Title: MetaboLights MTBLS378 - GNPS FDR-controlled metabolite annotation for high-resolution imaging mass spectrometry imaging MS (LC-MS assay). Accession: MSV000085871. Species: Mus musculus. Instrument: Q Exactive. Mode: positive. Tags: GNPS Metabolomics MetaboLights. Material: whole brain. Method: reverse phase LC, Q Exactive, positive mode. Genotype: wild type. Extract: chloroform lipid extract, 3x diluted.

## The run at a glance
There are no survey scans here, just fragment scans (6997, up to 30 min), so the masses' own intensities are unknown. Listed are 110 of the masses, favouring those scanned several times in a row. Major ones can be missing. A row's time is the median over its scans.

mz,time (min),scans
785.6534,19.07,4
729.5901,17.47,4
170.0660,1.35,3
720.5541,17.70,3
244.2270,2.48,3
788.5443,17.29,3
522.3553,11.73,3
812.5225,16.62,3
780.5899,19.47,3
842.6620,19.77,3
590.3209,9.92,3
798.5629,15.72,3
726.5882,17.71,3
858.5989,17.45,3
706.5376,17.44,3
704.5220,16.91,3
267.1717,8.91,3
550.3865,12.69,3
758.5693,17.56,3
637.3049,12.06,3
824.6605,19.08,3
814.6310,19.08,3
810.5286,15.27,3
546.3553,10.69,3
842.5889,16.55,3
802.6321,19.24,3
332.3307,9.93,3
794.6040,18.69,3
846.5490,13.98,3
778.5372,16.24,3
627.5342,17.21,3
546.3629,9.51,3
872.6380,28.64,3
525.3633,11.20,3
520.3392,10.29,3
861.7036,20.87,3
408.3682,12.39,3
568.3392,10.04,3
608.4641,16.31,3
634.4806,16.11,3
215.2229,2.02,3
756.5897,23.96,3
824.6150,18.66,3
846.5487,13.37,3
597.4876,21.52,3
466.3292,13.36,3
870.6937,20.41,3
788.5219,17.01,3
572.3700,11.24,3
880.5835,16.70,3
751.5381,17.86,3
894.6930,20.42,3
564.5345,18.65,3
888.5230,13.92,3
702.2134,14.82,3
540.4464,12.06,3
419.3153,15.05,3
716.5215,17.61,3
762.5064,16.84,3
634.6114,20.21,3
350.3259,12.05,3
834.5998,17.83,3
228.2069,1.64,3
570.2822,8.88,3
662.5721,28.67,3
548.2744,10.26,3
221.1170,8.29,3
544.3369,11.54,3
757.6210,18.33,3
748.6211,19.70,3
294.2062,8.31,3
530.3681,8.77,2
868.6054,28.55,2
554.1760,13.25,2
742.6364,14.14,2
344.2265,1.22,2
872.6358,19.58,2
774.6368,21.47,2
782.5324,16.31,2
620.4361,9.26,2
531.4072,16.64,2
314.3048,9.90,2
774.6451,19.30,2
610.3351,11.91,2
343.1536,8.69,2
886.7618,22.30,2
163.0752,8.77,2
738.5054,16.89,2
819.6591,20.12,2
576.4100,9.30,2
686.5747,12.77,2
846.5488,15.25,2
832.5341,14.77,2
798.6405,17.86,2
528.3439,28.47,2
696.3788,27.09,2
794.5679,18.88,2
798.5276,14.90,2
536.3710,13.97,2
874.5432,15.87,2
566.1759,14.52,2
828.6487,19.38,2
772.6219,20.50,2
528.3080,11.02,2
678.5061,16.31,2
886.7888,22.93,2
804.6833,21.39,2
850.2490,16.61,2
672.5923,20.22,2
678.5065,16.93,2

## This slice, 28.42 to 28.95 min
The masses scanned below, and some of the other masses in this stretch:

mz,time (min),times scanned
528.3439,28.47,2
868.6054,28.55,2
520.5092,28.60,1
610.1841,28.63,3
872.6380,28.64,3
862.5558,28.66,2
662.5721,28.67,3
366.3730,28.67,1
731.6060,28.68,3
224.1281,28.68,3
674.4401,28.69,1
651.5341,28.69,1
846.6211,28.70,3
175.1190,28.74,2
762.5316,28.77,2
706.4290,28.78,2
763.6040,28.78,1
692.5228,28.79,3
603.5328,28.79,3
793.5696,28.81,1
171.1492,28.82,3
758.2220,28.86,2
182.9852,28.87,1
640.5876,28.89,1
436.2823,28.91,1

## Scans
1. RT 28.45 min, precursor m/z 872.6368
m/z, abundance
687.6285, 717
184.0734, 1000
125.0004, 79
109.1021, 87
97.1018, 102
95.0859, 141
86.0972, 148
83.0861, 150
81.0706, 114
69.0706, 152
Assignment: Lipid: PS 42:2 (C48H90NO10P, [M+H]+). Only the total of carbons and double bonds is known.
Annotated peaks: 69.0706 = C5H9+ | 81.0706 = C6H9+ | 83.0861 = C6H11+ | 95.0859 = C7H11+ | 97.1018 = C7H13+ | 109.1021 = C8H13+ | 687.6285 = C45H83O4+

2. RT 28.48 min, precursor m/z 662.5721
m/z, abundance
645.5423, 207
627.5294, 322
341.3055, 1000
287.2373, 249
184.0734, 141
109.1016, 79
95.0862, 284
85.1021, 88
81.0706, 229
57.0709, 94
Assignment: Tentative composition C41H76NO5+.
Annotated peaks: 57.0709 = C4H9+ | 81.0706 = C6H9+ | 85.1021 = C6H13+ | 95.0862 = C7H11+ | 109.1016 = C8H13+ | 287.2373 = C20H31O+ | 341.3055 = C21H41O3+

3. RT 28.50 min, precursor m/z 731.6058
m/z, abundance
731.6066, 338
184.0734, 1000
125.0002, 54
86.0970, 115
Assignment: [M+H]+ of SM 36:1;O2, C41H83N2O6P (rule-based lipid annotation). Sum composition; the individual chains are not resolved.
Annotated peaks: 86.0970 = C5H12N+ | 125.0002 = C2H6O4P+ | 731.6066 = precursor

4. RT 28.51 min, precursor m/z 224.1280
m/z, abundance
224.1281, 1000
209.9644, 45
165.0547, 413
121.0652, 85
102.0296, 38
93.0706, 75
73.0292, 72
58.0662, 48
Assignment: Composition C12H18NO3+; not identified further. Estimated probability 1.00.
Annotated peaks: 58.0662 = C3H8N+ | 73.0292 = C3H5O2+ | 93.0706 = C7H9+ | 121.0652 = C8H9O+ | 165.0547 = C9H9O3+ | 224.1281 = precursor

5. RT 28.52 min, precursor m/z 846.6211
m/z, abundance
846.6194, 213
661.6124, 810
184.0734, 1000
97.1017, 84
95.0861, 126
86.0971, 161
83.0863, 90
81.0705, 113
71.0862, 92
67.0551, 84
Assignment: [M+H]+ of PS 40:1, C46H88NO10P (rule-based lipid annotation).
Annotated peaks: 67.0551 = C5H7+ | 71.0862 = C5H11+ | 81.0705 = C6H9+ | 83.0863 = C6H11+ | 95.0861 = C7H11+ | 97.1017 = C7H13+ | 846.6194 = precursor

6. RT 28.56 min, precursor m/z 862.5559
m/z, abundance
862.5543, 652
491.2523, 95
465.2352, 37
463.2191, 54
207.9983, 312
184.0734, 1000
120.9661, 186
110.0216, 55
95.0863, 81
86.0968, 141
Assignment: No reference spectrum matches. Formula: undetermined. Low-mass fragments fit 95.0863 C7H11+, 86.0968 C5H12N+.

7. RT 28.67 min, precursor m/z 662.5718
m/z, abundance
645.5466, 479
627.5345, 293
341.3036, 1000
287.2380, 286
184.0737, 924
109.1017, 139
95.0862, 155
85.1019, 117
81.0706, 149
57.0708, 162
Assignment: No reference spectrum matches. Formula: undetermined. Mass differences fit NH3 to 645.5466. Low-mass fragments fit 109.1017 C8H13+, 95.0862 C7H11+, 85.1019 C6H13+, 81.0706 C6H9+.

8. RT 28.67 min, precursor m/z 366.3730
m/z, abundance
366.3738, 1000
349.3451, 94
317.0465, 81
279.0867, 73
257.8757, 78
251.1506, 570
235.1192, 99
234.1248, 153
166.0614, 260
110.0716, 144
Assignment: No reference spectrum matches. Formula: undetermined. Low-mass fragments fit 110.0716 C5H8N3+.

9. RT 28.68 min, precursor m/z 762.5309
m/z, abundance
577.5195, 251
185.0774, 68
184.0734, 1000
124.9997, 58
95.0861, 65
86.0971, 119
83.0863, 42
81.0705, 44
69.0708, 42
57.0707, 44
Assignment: C40H77NO10P+; most likely C40H76NO10P as [M+H]+. No structure assigned. Estimated probability 0.97. Class: Glycerophospholipids.
Annotated peaks: 57.0707 = C4H9+ | 69.0708 = C5H9+ | 81.0705 = C6H9+ | 83.0863 = C6H11+ | 86.0971 = C5H12N+ | 95.0861 = C7H11+ | 124.9997 = C2H6O4P+ | 577.5195 = C37H69O4+

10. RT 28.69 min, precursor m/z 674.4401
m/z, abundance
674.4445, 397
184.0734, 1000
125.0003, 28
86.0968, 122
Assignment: Tentative composition C35H65NO9P+. Estimated probability 0.90. Class: Glycerophospholipids.
Annotated peaks: 86.0968 = C5H12N+ | 674.4445 = precursor

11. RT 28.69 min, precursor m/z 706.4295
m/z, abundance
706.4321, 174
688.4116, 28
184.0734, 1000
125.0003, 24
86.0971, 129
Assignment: Tentative composition C35H65NO11P+.
Annotated peaks: 86.0971 = C5H12N+ | 706.4321 = precursor

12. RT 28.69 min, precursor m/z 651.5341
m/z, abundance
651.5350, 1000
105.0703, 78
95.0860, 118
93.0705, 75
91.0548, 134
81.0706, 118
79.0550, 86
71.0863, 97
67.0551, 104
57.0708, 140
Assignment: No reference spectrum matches. Formula candidates: C43H71O4+ 0.83; C35H75N2O6S+ 0.08. Top candidate: [M+H]+ of C43H70O4. Assuming C43H71O4+: peaks explained: 105.0703 C8H9+, 95.0860 C7H11+, 93.0705 C7H9+, 91.0548 C7H7+, 81.0706 C6H9+, 79.0550 C6H7+, 71.0863 C5H11+, 67.0551 C5H7+, 57.0708 C4H9+.

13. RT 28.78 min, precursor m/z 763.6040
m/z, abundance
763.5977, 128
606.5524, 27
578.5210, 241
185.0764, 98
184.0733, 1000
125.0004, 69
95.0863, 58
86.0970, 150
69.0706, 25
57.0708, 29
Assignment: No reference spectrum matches. Formula: undetermined. Low-mass fragments fit 95.0863 C7H11+, 86.0970 C5H12N+.

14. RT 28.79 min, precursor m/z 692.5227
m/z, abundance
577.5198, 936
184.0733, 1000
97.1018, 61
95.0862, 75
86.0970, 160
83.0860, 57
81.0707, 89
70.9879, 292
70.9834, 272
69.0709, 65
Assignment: Lipid: PC 29:0 (C37H74NO8P, [M+H]+).
Annotated peaks: 69.0709 = C5H9+ | 81.0707 = C6H9+ | 83.0860 = C6H11+ | 86.0970 = C5H12N+ | 95.0862 = C7H11+ | 97.1018 = C7H13+

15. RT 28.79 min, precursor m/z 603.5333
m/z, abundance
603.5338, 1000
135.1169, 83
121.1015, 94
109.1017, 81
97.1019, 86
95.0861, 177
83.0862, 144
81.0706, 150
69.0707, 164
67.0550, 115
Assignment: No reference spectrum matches. Formula candidates: C39H71O4+ 0.83. Top candidate: [M+H]+ of C39H70O4. Assuming C39H71O4+: fragments: 135.1169 C10H15+, 121.1015 C9H13+, 109.1017 C8H13+, 97.1019 C7H13+, 95.0861 C7H11+, 83.0862 C6H11+, 81.0706 C6H9+, 69.0707 C5H9+, 67.0550 C5H7+.

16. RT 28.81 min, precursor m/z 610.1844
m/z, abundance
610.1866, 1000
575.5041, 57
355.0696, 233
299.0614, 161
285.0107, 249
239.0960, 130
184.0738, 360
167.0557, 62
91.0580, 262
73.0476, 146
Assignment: Likely siloxane background ion. Estimated probability 0.95.

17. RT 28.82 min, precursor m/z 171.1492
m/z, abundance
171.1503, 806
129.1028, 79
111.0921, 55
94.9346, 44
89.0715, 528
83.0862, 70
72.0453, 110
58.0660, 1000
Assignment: Composition C9H19N2O+; not identified further. Estimated probability 1.00.
Annotated peaks: 58.0660 = C3H8N+ | 72.0453 = C3H6NO+ | 83.0862 = C6H11+ | 89.0715 = C3H9N2O+ | 111.0921 = C6H11N2+ | 129.1028 = C6H13N2O+ | 171.1503 = precursor
Structure candidates for C9H18N2O [M+H]+, most likely first: 3-Cyclohexyl-1,1-dimethylurea, CN(C)C(=O)NC1CCCCC1 0.11 | none of these 0.89

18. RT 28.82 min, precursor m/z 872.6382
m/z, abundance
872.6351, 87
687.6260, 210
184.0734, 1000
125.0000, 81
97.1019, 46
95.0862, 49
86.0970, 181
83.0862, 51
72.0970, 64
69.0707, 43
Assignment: C48H91NO10P+; most likely C48H90NO10P as [M+H]+. No structure assigned. Estimated probability 0.97. Class: Glycerophospholipids.
Annotated peaks: 69.0707 = C5H9+ | 83.0862 = C6H11+ | 86.0970 = C5H12N+ | 95.0862 = C7H11+ | 97.1019 = C7H13+ | 125.0000 = C2H6O4P+ | 872.6351 = precursor

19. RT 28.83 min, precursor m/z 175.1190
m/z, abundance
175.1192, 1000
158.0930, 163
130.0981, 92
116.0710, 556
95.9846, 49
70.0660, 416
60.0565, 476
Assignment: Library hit: Arginine; C6H14N4O2; [M+H]+; N=C(N)NCCCC(N)C(=O)O. Isomers are not excluded. Compound class: Organic acids and derivatives > Carboxylic acids and derivatives.
Annotated peaks: 70.0660 = C4H8N+ | 116.0710 = C5H10NO2+ (piece *CCCC(N)C(=O)O) | 130.0981 = C5H12N3O+ | 158.0930 = C6H12N3O2+ | 175.1192 = precursor

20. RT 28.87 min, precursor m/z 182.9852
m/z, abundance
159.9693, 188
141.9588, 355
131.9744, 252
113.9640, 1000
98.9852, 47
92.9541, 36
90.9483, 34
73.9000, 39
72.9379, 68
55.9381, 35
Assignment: Likely inorganic or metal-containing ion. Estimated probability 0.80.

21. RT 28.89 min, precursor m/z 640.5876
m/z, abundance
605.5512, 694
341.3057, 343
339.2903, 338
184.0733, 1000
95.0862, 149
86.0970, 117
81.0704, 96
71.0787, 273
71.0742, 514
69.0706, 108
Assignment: Formula only (level 4): ion C39H78NO5+; adduct uncertain.
Annotated peaks: 69.0706 = C5H9+ | 81.0704 = C6H9+ | 95.0862 = C7H11+ | 339.2903 = C21H39O3+ | 341.3057 = C21H41O3+ | 605.5512 = C39H73O4+

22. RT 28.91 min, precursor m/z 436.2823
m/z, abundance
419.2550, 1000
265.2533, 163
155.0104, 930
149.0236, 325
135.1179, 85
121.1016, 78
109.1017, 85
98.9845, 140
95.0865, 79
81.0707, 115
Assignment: Tentative composition C21H43NO6P+. Estimated probability 0.70.
Annotated peaks: 81.0707 = C6H9+ | 95.0865 = C7H11+ | 98.9845 = H4O4P+ | 109.1017 = C8H13+ | 121.1016 = C9H13+ | 135.1179 = C10H15+ | 149.0236 = C8H5O3+ | 155.0104 = C3H8O5P+ | 265.2533 = C18H33O+

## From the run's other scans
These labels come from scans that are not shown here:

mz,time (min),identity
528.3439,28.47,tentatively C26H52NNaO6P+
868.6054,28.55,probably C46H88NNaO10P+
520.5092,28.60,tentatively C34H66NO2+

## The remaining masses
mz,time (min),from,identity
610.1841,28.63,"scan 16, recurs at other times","probably a siloxane background ion (perhaps background, or a peak's tail)"
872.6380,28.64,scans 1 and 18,"PS 42:2, C48H90NO10P [M+H]+"
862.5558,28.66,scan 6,unknown
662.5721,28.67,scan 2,tentatively C41H76NO5+
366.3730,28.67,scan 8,unknown
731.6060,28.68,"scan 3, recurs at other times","SM 36:1;O2, C41H83N2O6P [M+H]+ (perhaps background, or a peak's tail)"
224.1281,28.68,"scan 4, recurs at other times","C12H18NO3+ (perhaps background, or a peak's tail)"
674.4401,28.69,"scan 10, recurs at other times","tentatively C35H65NO9P+ (perhaps background, or a peak's tail)"
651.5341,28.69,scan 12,unknown
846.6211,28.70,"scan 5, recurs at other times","PS 40:1, C46H88NO10P [M+H]+ (perhaps background, or a peak's tail)"
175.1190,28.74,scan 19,"putatively Arginine, C6H14N4O2 [M+H]+"
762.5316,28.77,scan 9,probably C40H76NO10P [M+H]+
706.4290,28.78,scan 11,tentatively C35H65NO11P+
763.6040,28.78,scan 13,unknown
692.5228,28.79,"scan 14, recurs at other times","PC 29:0, C37H74NO8P [M+H]+ (perhaps background, or a peak's tail)"
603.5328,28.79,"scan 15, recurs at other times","unknown (perhaps background, or a peak's tail)"
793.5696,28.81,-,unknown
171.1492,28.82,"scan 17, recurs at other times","C9H19N2O+ (perhaps background, or a peak's tail)"
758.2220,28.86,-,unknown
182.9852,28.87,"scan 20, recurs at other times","probably an inorganic or metal-containing ion (perhaps background, or a peak's tail)"
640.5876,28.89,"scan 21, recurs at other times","C39H78NO5+ (perhaps background, or a peak's tail)"
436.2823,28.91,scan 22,tentatively C21H43NO6P+